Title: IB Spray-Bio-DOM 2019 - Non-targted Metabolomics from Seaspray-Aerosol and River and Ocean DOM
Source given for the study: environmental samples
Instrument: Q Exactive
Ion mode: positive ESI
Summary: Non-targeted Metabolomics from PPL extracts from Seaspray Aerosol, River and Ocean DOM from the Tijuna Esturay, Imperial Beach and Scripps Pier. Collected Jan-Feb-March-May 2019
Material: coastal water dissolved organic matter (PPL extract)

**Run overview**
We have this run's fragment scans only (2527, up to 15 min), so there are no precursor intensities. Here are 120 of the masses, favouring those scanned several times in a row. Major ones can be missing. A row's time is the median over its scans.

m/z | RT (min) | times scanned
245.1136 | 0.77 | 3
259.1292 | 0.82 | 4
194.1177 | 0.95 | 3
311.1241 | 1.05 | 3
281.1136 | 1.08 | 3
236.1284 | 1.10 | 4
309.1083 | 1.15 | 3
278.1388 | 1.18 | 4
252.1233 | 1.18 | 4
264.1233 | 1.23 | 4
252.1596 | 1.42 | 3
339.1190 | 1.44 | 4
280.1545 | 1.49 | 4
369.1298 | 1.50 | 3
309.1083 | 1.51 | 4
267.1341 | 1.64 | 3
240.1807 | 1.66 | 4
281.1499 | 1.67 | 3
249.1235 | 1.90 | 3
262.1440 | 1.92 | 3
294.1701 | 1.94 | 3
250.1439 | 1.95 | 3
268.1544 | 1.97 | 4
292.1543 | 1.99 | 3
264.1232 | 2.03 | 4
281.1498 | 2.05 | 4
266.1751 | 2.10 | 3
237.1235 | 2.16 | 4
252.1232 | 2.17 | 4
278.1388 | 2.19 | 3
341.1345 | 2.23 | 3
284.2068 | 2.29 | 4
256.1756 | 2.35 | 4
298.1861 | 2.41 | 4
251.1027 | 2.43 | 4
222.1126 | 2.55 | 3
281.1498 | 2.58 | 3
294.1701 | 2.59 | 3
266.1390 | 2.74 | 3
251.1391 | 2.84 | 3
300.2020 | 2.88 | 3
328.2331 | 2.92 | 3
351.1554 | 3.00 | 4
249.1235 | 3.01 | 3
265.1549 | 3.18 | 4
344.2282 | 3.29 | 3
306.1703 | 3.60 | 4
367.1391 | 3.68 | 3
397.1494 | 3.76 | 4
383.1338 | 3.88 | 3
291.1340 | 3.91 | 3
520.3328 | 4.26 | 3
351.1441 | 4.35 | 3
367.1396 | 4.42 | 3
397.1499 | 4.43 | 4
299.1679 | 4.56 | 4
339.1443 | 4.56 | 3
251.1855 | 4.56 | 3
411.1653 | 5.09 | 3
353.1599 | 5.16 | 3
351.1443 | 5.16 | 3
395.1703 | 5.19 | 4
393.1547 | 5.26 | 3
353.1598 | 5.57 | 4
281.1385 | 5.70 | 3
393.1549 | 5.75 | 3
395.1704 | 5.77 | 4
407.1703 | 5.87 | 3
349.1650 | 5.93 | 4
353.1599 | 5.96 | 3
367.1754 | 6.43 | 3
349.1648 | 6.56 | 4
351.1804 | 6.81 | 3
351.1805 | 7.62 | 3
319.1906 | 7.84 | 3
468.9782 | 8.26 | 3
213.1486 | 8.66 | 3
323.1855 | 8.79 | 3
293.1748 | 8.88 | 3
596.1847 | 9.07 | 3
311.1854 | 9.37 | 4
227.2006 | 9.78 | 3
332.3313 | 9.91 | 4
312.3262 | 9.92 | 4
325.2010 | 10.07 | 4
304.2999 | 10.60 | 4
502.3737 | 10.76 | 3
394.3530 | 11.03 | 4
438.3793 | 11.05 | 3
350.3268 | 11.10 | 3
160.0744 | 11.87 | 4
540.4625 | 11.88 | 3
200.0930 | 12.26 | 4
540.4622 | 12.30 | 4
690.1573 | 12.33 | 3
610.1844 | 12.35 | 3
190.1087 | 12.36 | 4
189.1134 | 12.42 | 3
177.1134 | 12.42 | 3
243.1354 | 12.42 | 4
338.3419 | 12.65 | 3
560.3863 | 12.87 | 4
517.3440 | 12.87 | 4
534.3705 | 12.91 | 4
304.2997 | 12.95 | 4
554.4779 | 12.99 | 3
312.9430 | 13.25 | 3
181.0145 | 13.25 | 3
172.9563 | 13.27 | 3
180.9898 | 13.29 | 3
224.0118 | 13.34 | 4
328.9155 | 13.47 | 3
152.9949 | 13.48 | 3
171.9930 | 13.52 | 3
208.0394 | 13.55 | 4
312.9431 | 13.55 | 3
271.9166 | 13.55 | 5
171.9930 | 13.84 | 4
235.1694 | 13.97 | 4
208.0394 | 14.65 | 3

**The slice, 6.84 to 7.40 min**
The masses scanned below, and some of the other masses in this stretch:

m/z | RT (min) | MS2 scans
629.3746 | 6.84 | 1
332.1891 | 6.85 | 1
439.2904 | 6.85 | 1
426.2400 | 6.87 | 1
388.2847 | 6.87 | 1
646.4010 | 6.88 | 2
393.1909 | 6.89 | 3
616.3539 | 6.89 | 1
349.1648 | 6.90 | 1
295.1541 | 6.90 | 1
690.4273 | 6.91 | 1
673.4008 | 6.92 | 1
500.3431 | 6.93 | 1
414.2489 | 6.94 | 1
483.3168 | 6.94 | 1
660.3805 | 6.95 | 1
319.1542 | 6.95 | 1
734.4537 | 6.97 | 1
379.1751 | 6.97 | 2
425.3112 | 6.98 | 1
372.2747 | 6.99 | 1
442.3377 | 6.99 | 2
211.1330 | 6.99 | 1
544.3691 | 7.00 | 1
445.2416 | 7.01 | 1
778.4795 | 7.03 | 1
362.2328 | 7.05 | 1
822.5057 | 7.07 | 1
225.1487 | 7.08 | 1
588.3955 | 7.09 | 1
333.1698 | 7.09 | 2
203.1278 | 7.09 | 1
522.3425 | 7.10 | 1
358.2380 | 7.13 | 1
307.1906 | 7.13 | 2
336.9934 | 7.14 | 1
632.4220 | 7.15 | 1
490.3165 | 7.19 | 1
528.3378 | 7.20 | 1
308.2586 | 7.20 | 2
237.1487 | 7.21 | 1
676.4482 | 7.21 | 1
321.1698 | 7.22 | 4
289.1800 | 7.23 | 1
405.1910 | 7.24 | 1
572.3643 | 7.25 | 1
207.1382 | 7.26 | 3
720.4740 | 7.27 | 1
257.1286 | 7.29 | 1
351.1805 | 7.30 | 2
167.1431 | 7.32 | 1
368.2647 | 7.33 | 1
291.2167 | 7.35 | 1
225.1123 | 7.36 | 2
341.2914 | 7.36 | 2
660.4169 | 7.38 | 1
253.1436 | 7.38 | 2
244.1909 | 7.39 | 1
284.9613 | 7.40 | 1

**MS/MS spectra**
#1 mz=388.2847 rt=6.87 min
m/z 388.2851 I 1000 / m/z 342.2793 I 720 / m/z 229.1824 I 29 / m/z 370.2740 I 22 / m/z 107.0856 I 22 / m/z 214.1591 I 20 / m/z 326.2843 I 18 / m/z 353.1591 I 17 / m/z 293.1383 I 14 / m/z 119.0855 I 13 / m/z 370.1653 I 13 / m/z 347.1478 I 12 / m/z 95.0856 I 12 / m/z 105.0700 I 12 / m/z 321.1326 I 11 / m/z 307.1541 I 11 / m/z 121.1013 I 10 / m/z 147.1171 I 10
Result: The ion is C24H38NO3+.
Peaks:
  388.2851 = precursor
  342.2793 = C23H36NO+ (loss of CH2O2)

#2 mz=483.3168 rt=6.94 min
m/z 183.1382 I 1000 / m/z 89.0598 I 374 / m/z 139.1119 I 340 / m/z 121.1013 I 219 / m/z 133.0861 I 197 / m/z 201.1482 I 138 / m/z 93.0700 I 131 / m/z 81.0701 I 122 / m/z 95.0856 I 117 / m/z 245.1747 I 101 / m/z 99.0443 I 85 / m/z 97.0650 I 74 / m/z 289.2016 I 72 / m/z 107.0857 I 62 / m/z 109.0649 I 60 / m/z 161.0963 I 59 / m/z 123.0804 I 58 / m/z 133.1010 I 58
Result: C23H47O10+; most likely C23H46O10 as [M+H]+. No structure assigned.
Peaks:
  289.2016 = C15H29O5+
  245.1747 = C13H25O4+
  201.1482 = C11H21O3+
  183.1382 = C11H19O2+
  161.0963 = C11H13O+
  139.1119 = C9H15O+
  133.1010 = C10H13+
  133.0861 = C6H13O3+
  123.0804 = C8H11O+
  121.1013 = C9H13+
  109.0649 = C7H9O+
  107.0857 = C8H11+
  99.0443 = C5H7O2+
  97.0650 = C6H9O+
  95.0856 = C7H11+
  93.0700 = C7H9+
  89.0598 = C4H9O2+
  81.0701 = C6H9+

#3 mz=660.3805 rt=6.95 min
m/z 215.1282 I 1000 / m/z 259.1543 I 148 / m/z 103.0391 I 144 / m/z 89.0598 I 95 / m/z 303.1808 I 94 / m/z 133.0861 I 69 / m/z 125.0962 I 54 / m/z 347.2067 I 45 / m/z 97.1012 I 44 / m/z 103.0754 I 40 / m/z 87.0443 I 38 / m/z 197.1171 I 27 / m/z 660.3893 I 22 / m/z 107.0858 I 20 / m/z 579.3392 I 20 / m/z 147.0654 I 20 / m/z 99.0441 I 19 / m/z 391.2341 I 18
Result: C29H58NO15+; most likely C29H54O15 as [M+NH4]+. No structure assigned. Likely class: Carboxylic acids and derivatives.
Peaks:
  347.2067 = C17H31O7+
  303.1808 = C15H27O6+
  259.1543 = C13H23O5+
  215.1282 = C11H19O4+
  133.0861 = C6H13O3+
  125.0962 = C8H13O+
  103.0391 = C4H7O3+
  97.1012 = C7H13+
  89.0598 = C4H9O2+
Candidates for C29H54O15 [M+NH4]+, with the chance of each:
  O=C(O)CCCCCCCC(=O)OCCOCCOCCOCCOCCOCCOCCOCCOCCOCC(=O)O (in silico) (0.22)
  none of these (0.78)

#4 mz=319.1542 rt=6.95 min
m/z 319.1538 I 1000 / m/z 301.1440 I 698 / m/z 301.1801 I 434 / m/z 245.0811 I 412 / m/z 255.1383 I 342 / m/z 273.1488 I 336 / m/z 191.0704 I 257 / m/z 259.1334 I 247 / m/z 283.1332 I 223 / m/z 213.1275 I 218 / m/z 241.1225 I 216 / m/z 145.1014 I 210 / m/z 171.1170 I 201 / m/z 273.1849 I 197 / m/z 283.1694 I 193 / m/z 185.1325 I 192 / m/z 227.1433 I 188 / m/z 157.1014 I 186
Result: The ion is C18H23O5+.
Peaks:
  319.1538 = precursor
  301.1440 = C18H21O4+ (loss of H2O)
  283.1332 = C18H19O3+ (loss of 2 H2O)
  273.1488 = C17H21O3+ (loss of CH2O2)
  259.1334 = C16H19O3+ (loss of C2H4O2)
  255.1383 = C17H19O2+ (loss of CH2O2 + H2O)
  245.0811 = C14H13O4+ (loss of C4H10O)
  241.1225 = C16H17O2+ (loss of C2H6O3)
  227.1433 = C16H19O+ (loss of C2H4O4)
  213.1275 = C15H17O+
  191.0704 = C11H11O3+
  185.1325 = C14H17+
  171.1170 = C13H15+
  157.1014 = C12H13+
  145.1014 = C11H13+

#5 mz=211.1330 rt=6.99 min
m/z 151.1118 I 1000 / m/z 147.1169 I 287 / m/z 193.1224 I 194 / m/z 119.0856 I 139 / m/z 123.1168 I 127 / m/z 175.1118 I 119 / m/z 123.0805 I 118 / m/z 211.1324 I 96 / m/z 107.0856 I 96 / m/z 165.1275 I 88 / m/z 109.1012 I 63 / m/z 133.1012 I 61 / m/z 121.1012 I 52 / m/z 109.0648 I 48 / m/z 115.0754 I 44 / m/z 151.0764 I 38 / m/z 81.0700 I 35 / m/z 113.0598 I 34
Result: C12H19O3+; most likely C12H18O3 as [M+H]+. No structure assigned.
Peaks:
  211.1324 = precursor
  193.1224 = C12H17O2+ (loss of H2O)
  175.1118 = C12H15O+ (loss of 2 H2O)
  165.1275 = C11H17O+ (loss of CH2O2)
  151.1118 = C10H15O+ (loss of C2H4O2)
  147.1169 = C11H15+ (loss of CH2O2 + H2O)
  133.1012 = C10H13+ (loss of C2H6O3)
  123.1168 = C9H15+ (loss of C3H4O3)
  123.0805 = C8H11O+ (loss of C4H8O2)
  121.1012 = C9H13+ (loss of C3H6O3)
  119.0856 = C9H11+ (loss of C3H8O3)
  115.0754 = C6H11O2+ (loss of C6H8O)
  109.1012 = C8H13+
  109.0648 = C7H9O+
  107.0856 = C8H11+

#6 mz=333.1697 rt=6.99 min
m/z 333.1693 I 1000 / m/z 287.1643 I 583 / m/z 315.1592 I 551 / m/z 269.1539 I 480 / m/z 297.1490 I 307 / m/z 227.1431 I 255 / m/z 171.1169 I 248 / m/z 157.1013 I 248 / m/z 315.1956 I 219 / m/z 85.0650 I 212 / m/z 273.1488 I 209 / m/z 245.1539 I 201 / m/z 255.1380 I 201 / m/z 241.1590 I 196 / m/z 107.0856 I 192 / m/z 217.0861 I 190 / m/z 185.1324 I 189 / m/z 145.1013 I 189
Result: The ion is C19H25O5+.
Peaks:
  333.1693 = precursor
  315.1592 = C19H23O4+ (loss of H2O)
  297.1490 = C19H21O3+ (loss of 2 H2O)
  287.1643 = C18H23O3+ (loss of CH2O2)
  273.1488 = C17H21O3+ (loss of C2H4O2)
  269.1539 = C18H21O2+ (loss of CH2O2 + H2O)
  255.1380 = C17H19O2+ (loss of C2H6O3)
  245.1539 = C16H21O2+ (loss of C3H4O3)
  241.1590 = C17H21O+ (loss of C2H4O4)
  227.1431 = C16H19O+
  217.0861 = C13H13O3+
  185.1324 = C14H17+
  171.1169 = C13H15+
  157.1013 = C12H13+
  145.1013 = C11H13+
  107.0856 = C8H11+
  85.0650 = C5H9O+

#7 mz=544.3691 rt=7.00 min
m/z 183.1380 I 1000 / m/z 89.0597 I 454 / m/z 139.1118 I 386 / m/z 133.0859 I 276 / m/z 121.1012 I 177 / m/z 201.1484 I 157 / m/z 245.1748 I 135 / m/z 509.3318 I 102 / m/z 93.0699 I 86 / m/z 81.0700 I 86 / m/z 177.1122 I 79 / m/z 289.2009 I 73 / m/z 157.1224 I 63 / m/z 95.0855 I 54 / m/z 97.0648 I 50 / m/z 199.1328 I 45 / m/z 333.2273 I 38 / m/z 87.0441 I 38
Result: C25H54NO11+; most likely C25H50O11 as [M+NH4]+. No structure assigned.
Peaks:
  509.3318 = C25H49O10+ (loss of H2O + NH3)
  289.2009 = C15H29O5+
  245.1748 = C13H25O4+
  201.1484 = C11H21O3+
  199.1328 = C11H19O3+
  183.1380 = C11H19O2+
  177.1122 = C8H17O4+
  157.1224 = C9H17O2+
  139.1118 = C9H15O+
  133.0859 = C6H13O3+
  121.1012 = C9H13+
  97.0648 = C6H9O+
  95.0855 = C7H11+
  93.0699 = C7H9+
  89.0597 = C4H9O2+
  81.0700 = C6H9+

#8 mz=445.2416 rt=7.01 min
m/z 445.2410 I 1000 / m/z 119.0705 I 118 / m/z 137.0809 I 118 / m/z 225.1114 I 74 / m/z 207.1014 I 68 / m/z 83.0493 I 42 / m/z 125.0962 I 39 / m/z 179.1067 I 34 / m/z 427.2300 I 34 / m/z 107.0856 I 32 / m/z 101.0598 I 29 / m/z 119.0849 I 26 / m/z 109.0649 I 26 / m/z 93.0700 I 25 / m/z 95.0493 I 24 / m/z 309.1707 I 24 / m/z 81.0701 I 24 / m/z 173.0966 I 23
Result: Tentative composition C22H37O9+.
Peaks:
  445.2410 = precursor
  309.1707 = C17H25O5+
  225.1114 = C12H17O4+
  207.1014 = C12H15O3+
  179.1067 = C11H15O2+
  173.0966 = C12H13O+
  137.0809 = C5H13O4+
  125.0962 = C8H13O+
  119.0849 = C9H11+
  119.0705 = C5H11O3+
  109.0649 = C7H9O+
  107.0856 = C8H11+
  101.0598 = C5H9O2+
  95.0493 = C6H7O+
  93.0700 = C7H9+
  83.0493 = C5H7O+
  81.0701 = C6H9+

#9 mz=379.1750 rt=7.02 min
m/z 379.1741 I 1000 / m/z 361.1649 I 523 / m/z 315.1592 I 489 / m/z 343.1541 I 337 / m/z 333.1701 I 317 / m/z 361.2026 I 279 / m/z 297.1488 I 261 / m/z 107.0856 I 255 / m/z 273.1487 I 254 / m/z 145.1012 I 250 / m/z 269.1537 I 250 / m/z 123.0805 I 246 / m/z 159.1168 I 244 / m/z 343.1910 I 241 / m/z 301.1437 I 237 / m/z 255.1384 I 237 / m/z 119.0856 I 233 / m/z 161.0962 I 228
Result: C20H27O7+; most likely C20H26O7 as [M+H]+. No structure assigned.
Peaks:
  379.1741 = precursor
  361.1649 = C20H25O6+ (loss of H2O)
  343.1541 = C20H23O5+ (loss of 2 H2O)
  333.1701 = C19H25O5+ (loss of CH2O2)
  315.1592 = C19H23O4+ (loss of CH2O2 + H2O)
  301.1437 = C18H21O4+ (loss of C2H6O3)
  297.1488 = C19H21O3+
  273.1487 = C17H21O3+
  269.1537 = C18H21O2+
  255.1384 = C17H19O2+
  161.0962 = C11H13O+
  159.1168 = C12H15+
  145.1012 = C11H13+
  123.0805 = C8H11O+
  119.0856 = C9H11+
  107.0856 = C8H11+

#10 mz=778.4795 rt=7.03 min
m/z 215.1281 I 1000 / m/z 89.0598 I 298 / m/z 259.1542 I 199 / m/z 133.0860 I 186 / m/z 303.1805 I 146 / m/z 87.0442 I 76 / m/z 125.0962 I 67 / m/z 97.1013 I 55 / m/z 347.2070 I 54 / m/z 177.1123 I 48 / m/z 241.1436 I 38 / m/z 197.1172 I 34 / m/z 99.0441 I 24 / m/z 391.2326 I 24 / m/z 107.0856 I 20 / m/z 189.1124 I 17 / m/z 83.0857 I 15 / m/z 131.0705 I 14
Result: C35H72NO17+; most likely C35H68O17 as [M+NH4]+. No structure assigned.
Peaks:
  347.2070 = C17H31O7+
  303.1805 = C15H27O6+
  259.1542 = C13H23O5+
  215.1281 = C11H19O4+
  177.1123 = C8H17O4+
  133.0860 = C6H13O3+
  125.0962 = C8H13O+
  97.1013 = C7H13+
  89.0598 = C4H9O2+
  87.0442 = C4H7O2+
Candidates for C35H68O17 [M+NH4]+, with the chance of each:
  O=C(O)CCCCCCCC(=O)OCCOCCOCCOCCOCCOCCOCCOCCOCCOCCOCCOCCOCCO (in silico) (0.22)
  none of these (0.78)

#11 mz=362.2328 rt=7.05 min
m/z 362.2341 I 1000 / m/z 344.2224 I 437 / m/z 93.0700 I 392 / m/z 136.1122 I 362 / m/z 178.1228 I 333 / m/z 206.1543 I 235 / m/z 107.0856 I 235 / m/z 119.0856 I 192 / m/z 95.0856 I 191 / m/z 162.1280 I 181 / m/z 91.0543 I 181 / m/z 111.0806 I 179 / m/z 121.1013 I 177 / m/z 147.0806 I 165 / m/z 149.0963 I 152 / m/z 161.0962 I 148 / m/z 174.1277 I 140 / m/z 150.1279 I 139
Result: C21H32NO4+; most likely C21H31NO4 as [M+H]+. No structure assigned.
Peaks:
  362.2341 = precursor
  344.2224 = C21H30NO3+ (loss of H2O)
  206.1543 = C13H20NO+
  178.1228 = C11H16NO+
  174.1277 = C12H16N+
  162.1280 = C11H16N+
  161.0962 = C11H13O+
  150.1279 = C10H16N+
  149.0963 = C10H13O+
  147.0806 = C10H11O+
  136.1122 = C9H14N+
  121.1013 = C9H13+
  119.0856 = C9H11+
  111.0806 = C7H11O+
  107.0856 = C8H11+
  95.0856 = C7H11+
  93.0700 = C7H9+
  91.0543 = C7H7+

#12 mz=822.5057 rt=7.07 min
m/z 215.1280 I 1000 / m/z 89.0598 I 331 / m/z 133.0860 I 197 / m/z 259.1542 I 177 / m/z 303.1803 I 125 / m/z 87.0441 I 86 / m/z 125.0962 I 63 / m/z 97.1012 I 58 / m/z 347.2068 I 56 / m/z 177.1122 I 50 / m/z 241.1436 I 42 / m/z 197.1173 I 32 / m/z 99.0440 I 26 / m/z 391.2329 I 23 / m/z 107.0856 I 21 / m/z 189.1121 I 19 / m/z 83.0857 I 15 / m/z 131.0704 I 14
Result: C37H76NO18+; most likely C37H72O18 as [M+NH4]+. No structure assigned.
Peaks:
  347.2068 = C17H31O7+
  303.1803 = C15H27O6+
  259.1542 = C13H23O5+
  241.1436 = C13H21O4+
  215.1280 = C11H19O4+
  177.1122 = C8H17O4+
  133.0860 = C6H13O3+
  125.0962 = C8H13O+
  97.1012 = C7H13+
  89.0598 = C4H9O2+
  87.0441 = C4H7O2+
Candidates for C37H72O18 [M+NH4]+, with the chance of each:
  O=C(O)CCCCCCCC(=O)OCCOCCOCCOCCOCCOCCOCCOCCOCCOCCOCCOCCOCCOCCO (in silico) (0.17)
  none of these (0.83)

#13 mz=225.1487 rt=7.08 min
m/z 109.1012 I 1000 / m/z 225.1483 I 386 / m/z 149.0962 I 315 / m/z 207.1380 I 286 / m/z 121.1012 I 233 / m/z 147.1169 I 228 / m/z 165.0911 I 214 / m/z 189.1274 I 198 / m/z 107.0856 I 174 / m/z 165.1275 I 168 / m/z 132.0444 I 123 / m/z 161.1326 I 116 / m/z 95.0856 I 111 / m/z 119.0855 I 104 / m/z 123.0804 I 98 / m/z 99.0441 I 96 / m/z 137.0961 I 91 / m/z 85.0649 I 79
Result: C13H21O3+; most likely C13H20O3 as [M+H]+. No structure assigned.
Peaks:
  225.1483 = precursor
  207.1380 = C13H19O2+ (loss of H2O)
  189.1274 = C13H17O+ (loss of 2 H2O)
  165.1275 = C11H17O+ (loss of C2H4O2)
  165.0911 = C10H13O2+ (loss of C3H8O)
  161.1326 = C12H17+ (loss of CH2O2 + H2O)
  149.0962 = C10H13O+ (loss of C3H8O2)
  147.1169 = C11H15+ (loss of C2H6O3)
  137.0961 = C9H13O+ (loss of C4H8O2)
  123.0804 = C8H11O+
  121.1012 = C9H13+
  119.0855 = C9H11+
  109.1012 = C8H13+
  107.0856 = C8H11+
  99.0441 = C5H7O2+
  95.0856 = C7H11+
  85.0649 = C5H9O+

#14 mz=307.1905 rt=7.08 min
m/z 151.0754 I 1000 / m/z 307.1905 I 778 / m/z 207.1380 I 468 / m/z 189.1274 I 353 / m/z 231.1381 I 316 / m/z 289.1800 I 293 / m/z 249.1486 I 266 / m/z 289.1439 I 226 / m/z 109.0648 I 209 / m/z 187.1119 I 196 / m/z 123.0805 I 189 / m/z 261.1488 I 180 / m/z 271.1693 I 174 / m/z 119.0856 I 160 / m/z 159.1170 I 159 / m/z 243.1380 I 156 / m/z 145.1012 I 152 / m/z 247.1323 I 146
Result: The ion is C18H27O4+.
Peaks:
  307.1905 = precursor
  289.1800 = C18H25O3+ (loss of H2O)
  271.1693 = C18H23O2+ (loss of 2 H2O)
  261.1488 = C16H21O3+ (loss of C2H6O)
  249.1486 = C15H21O3+ (loss of C3H6O)
  247.1323 = C15H19O3+ (loss of C3H8O)
  243.1380 = C16H19O2+
  231.1381 = C15H19O2+ (loss of C3H8O2)
  207.1380 = C13H19O2+
  189.1274 = C13H17O+
  187.1119 = C13H15O+
  159.1170 = C12H15+
  151.0754 = C9H11O2+
  145.1012 = C11H13+
  123.0805 = C8H11O+
  119.0856 = C9H11+
  109.0648 = C7H9O+

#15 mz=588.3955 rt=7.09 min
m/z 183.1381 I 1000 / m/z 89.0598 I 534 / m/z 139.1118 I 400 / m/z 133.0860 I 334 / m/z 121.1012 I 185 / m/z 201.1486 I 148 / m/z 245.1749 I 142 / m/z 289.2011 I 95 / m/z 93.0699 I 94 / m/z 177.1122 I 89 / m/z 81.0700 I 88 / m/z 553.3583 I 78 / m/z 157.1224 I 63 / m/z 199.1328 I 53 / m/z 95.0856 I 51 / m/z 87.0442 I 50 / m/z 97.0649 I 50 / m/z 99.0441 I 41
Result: C27H58NO12+; most likely C27H54O12 as [M+NH4]+. No structure assigned.
Peaks:
  553.3583 = C27H53O11+ (loss of H2O + NH3)
  289.2011 = C15H29O5+
  245.1749 = C13H25O4+
  201.1486 = C11H21O3+
  199.1328 = C11H19O3+
  183.1381 = C11H19O2+
  177.1122 = C8H17O4+
  157.1224 = C9H17O2+
  139.1118 = C9H15O+
  133.0860 = C6H13O3+
  121.1012 = C9H13+
  99.0441 = C5H7O2+
  97.0649 = C6H9O+
  95.0856 = C7H11+
  93.0699 = C7H9+
  89.0598 = C4H9O2+
  87.0442 = C4H7O2+
  81.0700 = C6H9+

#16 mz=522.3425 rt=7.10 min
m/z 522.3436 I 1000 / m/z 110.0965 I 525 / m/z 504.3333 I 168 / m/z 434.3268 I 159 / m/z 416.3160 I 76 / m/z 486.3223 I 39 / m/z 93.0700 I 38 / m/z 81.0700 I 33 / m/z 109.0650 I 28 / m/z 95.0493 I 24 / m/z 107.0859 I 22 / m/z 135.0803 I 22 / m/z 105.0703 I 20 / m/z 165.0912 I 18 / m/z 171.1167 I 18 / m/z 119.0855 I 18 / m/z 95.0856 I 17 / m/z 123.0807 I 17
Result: The ion is C29H48NO7+.
Peaks:
  522.3436 = precursor
  504.3333 = C29H46NO6+ (loss of H2O)
  486.3223 = C29H44NO5+ (loss of 2 H2O)
  434.3268 = C26H44NO4+ (loss of C3H4O3)
  416.3160 = C26H42NO3+
  135.0803 = C9H11O+
  110.0965 = C7H12N+
  109.0650 = C7H9O+
  107.0859 = C8H11+
  95.0493 = C6H7O+
  93.0700 = C7H9+
  81.0700 = C6H9+

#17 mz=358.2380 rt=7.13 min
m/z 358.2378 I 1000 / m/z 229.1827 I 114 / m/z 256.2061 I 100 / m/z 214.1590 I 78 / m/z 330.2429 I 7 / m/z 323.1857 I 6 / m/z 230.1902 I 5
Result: Tentative composition C22H32NO3+.
Peaks:
  358.2378 = precursor
  330.2429 = C21H32NO2+ (loss of CO)
  256.2061 = C18H26N+
  230.1902 = C16H24N+
  229.1827 = C16H23N+•
  214.1590 = C15H20N+

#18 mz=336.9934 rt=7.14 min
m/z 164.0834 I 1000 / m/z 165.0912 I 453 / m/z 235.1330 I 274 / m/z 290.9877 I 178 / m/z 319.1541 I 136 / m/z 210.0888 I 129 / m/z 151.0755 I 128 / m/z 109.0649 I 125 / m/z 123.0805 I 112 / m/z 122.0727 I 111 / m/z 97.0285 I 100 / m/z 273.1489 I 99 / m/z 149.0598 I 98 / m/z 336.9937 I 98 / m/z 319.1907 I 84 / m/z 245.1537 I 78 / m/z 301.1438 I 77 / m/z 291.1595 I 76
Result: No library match. No formula scored well. Mass differences fit CH2O2 to 290.9877. By mass alone: 123.0805 C8H11O+, 109.0649 C7H9O+, 97.0285 C5H5O2+.

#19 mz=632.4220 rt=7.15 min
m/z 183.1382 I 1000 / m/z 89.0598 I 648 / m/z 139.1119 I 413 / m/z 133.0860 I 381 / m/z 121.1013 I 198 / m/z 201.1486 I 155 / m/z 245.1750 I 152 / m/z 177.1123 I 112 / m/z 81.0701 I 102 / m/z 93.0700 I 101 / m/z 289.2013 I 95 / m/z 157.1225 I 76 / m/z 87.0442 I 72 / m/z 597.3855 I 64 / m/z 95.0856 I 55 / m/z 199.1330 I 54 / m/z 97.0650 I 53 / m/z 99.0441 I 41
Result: C29H62NO13+; most likely C29H58O13 as [M+NH4]+. No structure assigned.
Peaks:
  597.3855 = C29H57O12+ (loss of H2O + NH3)
  289.2013 = C15H29O5+
  245.1750 = C13H25O4+
  201.1486 = C11H21O3+
  199.1330 = C11H19O3+
  183.1382 = C11H19O2+
  177.1123 = C8H17O4+
  157.1225 = C9H17O2+
  139.1119 = C9H15O+
  133.0860 = C6H13O3+
  121.1013 = C9H13+
  99.0441 = C5H7O2+
  97.0650 = C6H9O+
  95.0856 = C7H11+
  93.0700 = C7H9+
  89.0598 = C4H9O2+
  87.0442 = C4H7O2+
  81.0701 = C6H9+

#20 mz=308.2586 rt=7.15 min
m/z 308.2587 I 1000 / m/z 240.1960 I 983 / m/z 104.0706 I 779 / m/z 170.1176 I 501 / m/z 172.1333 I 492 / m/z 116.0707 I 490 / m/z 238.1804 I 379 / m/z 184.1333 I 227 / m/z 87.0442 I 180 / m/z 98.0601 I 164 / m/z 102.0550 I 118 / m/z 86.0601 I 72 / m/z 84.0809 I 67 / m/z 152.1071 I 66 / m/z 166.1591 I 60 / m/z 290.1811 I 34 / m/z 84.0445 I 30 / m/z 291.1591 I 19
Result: The ion is C19H34NO2+.
Peaks:
  308.2587 = precursor
  240.1960 = C14H26NO2+ (loss of C5H8)
  238.1804 = C14H24NO2+ (loss of C5H10)
  184.1333 = C10H18NO2+
  172.1333 = C9H18NO2+
  170.1176 = C9H16NO2+
  166.1591 = C11H20N+
  152.1071 = C9H14NO+
  116.0707 = C5H10NO2+
  104.0706 = C4H10NO2+
  102.0550 = C4H8NO2+
  98.0601 = C5H8NO+
  87.0442 = C4H7O2+
  86.0601 = C4H8NO+
  84.0809 = C5H10N+

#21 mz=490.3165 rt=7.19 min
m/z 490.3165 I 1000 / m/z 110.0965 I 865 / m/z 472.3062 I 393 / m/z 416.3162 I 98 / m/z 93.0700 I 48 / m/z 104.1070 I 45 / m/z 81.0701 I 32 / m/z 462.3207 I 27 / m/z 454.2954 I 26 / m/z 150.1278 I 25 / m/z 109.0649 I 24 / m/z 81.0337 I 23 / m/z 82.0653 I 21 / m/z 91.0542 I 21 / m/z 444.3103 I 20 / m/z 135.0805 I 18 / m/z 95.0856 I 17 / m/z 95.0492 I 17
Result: The ion is C28H44NO6+.
Peaks:
  490.3165 = precursor
  472.3062 = C28H42NO5+ (loss of H2O)
  416.3162 = C26H42NO3+ (loss of C2H2O3)
  110.0965 = C7H12N+
  104.1070 = C5H14NO+
  93.0700 = C7H9+

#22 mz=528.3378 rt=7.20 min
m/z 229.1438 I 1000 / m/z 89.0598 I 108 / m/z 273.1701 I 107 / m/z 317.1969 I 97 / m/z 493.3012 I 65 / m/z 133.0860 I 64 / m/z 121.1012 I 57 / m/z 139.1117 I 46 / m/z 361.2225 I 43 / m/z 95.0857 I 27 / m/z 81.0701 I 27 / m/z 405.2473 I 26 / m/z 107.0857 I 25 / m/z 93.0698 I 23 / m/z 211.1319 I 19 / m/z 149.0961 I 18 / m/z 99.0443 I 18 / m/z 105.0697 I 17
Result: C24H50NO11+; most likely C24H46O11 as [M+NH4]+. No structure assigned.
Peaks:
  493.3012 = C24H45O10+ (loss of H2O + NH3)
  273.1701 = C14H25O5+
  229.1438 = C12H21O4+
  139.1117 = C9H15O+
  133.0860 = C6H13O3+
  121.1012 = C9H13+
  89.0598 = C4H9O2+

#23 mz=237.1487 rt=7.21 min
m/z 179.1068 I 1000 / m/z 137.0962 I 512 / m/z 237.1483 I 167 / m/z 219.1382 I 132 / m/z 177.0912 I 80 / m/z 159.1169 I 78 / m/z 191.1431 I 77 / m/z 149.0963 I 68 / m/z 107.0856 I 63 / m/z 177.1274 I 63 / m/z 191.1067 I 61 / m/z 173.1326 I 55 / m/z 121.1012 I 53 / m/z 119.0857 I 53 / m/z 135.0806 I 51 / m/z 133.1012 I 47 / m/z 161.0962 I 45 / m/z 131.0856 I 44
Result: C14H21O3+; most likely C14H20O3 as [M+H]+. No structure assigned.
Peaks:
  237.1483 = precursor
  219.1382 = C14H19O2+ (loss of H2O)
  191.1431 = C13H19O+ (loss of CH2O2)
  191.1067 = C12H15O2+ (loss of C2H6O)
  179.1068 = C11H15O2+ (loss of C3H6O)
  177.1274 = C12H17O+ (loss of C2H4O2)
  177.0912 = C11H13O2+ (loss of C3H8O)
  173.1326 = C13H17+ (loss of CH2O2 + H2O)
  161.0962 = C11H13O+ (loss of C3H8O2)
  159.1169 = C12H15+ (loss of C2H6O3)
  149.0963 = C10H13O+ (loss of C4H8O2)
  137.0962 = C9H13O+
  135.0806 = C9H11O+
  133.1012 = C10H13+
  131.0856 = C10H11+
  121.1012 = C9H13+
  119.0857 = C9H11+
  107.0856 = C8H11+

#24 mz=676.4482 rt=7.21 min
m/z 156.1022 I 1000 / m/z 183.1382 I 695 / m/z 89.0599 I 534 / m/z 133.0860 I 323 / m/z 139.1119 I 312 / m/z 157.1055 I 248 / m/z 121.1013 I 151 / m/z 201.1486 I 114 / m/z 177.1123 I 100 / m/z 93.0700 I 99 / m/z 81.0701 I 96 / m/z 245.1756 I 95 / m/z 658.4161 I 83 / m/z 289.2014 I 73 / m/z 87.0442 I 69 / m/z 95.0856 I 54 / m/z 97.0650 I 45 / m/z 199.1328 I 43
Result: The ion is C31H66NO14+.
Peaks:
  289.2014 = C15H29O5+
  245.1756 = C13H25O4+
  201.1486 = C11H21O3+
  199.1328 = C11H19O3+
  183.1382 = C11H19O2+
  177.1123 = C8H17O4+
  156.1022 = C8H14NO2+
  139.1119 = C9H15O+
  133.0860 = C6H13O3+
  121.1013 = C9H13+
  97.0650 = C6H9O+
  95.0856 = C7H11+
  93.0700 = C7H9+
  89.0599 = C4H9O2+
  87.0442 = C4H7O2+
  81.0701 = C6H9+

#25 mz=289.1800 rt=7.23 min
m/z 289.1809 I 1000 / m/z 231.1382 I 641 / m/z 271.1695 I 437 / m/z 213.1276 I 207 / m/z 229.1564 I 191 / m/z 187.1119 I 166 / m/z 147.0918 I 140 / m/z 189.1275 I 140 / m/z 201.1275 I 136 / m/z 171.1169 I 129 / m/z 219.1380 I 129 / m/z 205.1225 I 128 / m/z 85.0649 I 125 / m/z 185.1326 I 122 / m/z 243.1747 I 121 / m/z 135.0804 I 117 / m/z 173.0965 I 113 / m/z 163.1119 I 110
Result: The ion is C18H25O3+.
Peaks:
  289.1809 = precursor
  271.1695 = C18H23O2+ (loss of H2O)
  243.1747 = C17H23O+ (loss of CH2O2)
  231.1382 = C15H19O2+ (loss of C3H6O)
  219.1380 = C14H19O2+ (loss of C4H6O)
  213.1276 = C15H17O+ (loss of C3H8O2)
  205.1225 = C13H17O2+ (loss of C5H8O)
  201.1275 = C14H17O+ (loss of C4H8O2)
  189.1275 = C13H17O+
  187.1119 = C13H15O+
  185.1326 = C14H17+
  173.0965 = C12H13O+
  171.1169 = C13H15+
  163.1119 = C11H15O+
  135.0804 = C9H11O+
  85.0649 = C5H9O+

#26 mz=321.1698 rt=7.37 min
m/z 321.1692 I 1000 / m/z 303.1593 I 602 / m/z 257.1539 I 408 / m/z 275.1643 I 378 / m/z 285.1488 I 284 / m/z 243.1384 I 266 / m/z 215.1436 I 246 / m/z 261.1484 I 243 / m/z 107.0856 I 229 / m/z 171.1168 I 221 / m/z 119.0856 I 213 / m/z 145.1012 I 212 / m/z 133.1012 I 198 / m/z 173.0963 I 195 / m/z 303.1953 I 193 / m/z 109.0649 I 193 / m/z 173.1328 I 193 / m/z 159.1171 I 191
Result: C18H25O5+; most likely C18H24O5 as [M+H]+. No structure assigned.
Peaks:
  321.1692 = precursor
  303.1593 = C18H23O4+ (loss of H2O)
  285.1488 = C18H21O3+ (loss of 2 H2O)
  275.1643 = C17H23O3+ (loss of CH2O2)
  261.1484 = C16H21O3+ (loss of C2H4O2)
  257.1539 = C17H21O2+ (loss of CH2O2 + H2O)
  243.1384 = C16H19O2+ (loss of C2H6O3)
  215.1436 = C15H19O+
  173.1328 = C13H17+
  173.0963 = C12H13O+
  171.1168 = C13H15+
  159.1171 = C12H15+
  145.1012 = C11H13+
  133.1012 = C10H13+
  119.0856 = C9H11+
  109.0649 = C7H9O+
  107.0856 = C8H11+

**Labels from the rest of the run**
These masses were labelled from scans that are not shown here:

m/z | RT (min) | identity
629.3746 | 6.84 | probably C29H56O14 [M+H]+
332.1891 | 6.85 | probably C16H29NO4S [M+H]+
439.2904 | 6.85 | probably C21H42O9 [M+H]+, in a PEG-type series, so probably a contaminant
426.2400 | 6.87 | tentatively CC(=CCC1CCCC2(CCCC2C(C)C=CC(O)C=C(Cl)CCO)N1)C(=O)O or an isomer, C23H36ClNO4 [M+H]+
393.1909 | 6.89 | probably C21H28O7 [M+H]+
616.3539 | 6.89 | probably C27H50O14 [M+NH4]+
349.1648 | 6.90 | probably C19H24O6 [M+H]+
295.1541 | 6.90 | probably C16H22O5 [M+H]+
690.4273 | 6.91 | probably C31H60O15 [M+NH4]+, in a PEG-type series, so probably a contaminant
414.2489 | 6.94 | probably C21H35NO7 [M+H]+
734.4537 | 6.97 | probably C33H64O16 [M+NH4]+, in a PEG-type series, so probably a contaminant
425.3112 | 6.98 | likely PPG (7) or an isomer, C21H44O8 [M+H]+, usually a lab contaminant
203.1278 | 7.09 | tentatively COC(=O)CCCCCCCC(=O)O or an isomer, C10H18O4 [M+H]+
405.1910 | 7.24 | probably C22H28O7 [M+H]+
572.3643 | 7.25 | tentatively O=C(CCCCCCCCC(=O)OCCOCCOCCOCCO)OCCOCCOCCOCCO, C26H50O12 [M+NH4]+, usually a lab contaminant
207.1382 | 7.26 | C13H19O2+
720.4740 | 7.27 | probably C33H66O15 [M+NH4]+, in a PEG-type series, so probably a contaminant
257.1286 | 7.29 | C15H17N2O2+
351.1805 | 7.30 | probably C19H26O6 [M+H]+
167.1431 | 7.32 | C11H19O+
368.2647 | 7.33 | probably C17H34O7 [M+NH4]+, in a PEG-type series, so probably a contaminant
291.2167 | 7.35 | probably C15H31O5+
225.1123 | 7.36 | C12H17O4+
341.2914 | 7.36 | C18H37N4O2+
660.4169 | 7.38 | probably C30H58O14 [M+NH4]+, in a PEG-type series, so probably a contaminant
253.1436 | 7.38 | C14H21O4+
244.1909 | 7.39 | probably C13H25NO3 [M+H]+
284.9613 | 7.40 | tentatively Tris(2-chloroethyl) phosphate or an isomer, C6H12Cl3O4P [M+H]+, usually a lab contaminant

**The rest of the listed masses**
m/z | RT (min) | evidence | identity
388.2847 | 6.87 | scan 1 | C24H38NO3+
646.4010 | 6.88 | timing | probably [M+NH4]+ of the molecule that gives 629.3746 (C29H56O14)
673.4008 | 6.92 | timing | probably [M+H]+ of the molecule that gives 690.4273 (C31H60O15), in a PEG-type series, so probably a contaminant
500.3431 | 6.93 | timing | probably [M+NH4]+ of the molecule that gives 483.3168 (C23H46O10), in a PEG-type series, so probably a contaminant
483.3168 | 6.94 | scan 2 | probably C23H46O10 [M+H]+, in a PEG-type series, so probably a contaminant
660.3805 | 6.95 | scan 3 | probably C29H54O15 [M+NH4]+
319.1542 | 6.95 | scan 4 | C18H23O5+
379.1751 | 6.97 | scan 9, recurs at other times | probably C20H26O7 [M+H]+ (perhaps background, or a peak's tail)
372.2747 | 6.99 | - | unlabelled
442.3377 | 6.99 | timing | probably [M+NH4]+ of the molecule that gives 425.3112 (likely PPG (7) or an isomer), usually a lab contaminant
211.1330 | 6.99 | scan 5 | probably C12H18O3 [M+H]+
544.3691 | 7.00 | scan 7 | probably C25H50O11 [M+NH4]+, in a PEG-type series, so probably a contaminant
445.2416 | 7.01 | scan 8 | tentatively C22H37O9+
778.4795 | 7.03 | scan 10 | probably C35H68O17 [M+NH4]+, in a PEG-type series, so probably a contaminant
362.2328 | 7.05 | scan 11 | probably C21H31NO4 [M+H]+
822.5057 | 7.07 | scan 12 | probably C37H72O18 [M+NH4]+, in a PEG-type series, so probably a contaminant
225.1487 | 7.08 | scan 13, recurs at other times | probably C13H20O3 [M+H]+ (perhaps background, or a peak's tail)
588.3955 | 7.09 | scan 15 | probably C27H54O12 [M+NH4]+, in a PEG-type series, so probably a contaminant
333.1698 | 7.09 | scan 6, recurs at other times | C19H25O5+ (perhaps background, or a peak's tail)
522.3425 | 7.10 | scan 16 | C29H48NO7+
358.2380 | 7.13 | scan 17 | tentatively C22H32NO3+
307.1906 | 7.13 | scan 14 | C18H27O4+
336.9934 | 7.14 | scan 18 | unlabelled
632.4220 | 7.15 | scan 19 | probably C29H58O13 [M+NH4]+, in a PEG-type series, so probably a contaminant
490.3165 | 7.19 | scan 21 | C28H44NO6+
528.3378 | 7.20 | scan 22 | probably C24H46O11 [M+NH4]+, in a PEG-type series, so probably a contaminant
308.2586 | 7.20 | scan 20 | C19H34NO2+
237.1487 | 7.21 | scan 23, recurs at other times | probably C14H20O3 [M+H]+ (perhaps background, or a peak's tail)
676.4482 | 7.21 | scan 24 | C31H66NO14+, in a PEG-type series, so probably a contaminant
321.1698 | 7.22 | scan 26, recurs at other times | probably C18H24O5 [M+H]+ (perhaps background, or a peak's tail)
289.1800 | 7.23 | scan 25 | C18H25O3+

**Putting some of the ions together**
- At 6.84 min, 2 masses probably come from one molecule, C29H56O14: 629.3746 [M+H]+ and 646.4010 [M+NH4]+.
- At 6.91 min, 2 masses probably come from one molecule, C31H60O15, in a PEG-type series, so probably a contaminant: 690.4273 [M+NH4]+ and 673.4008 [M+H]+.
- At 6.94 min, 2 masses probably come from one molecule, C23H46O10, in a PEG-type series, so probably a contaminant: 483.3168 [M+H]+ and 500.3431 [M+NH4]+.
- At 6.98 min, 2 masses probably come from one molecule, likely PPG (7) or an isomer (C21H44O8), usually a lab contaminant: 425.3112 [M+H]+ and 442.3377 [M+NH4]+.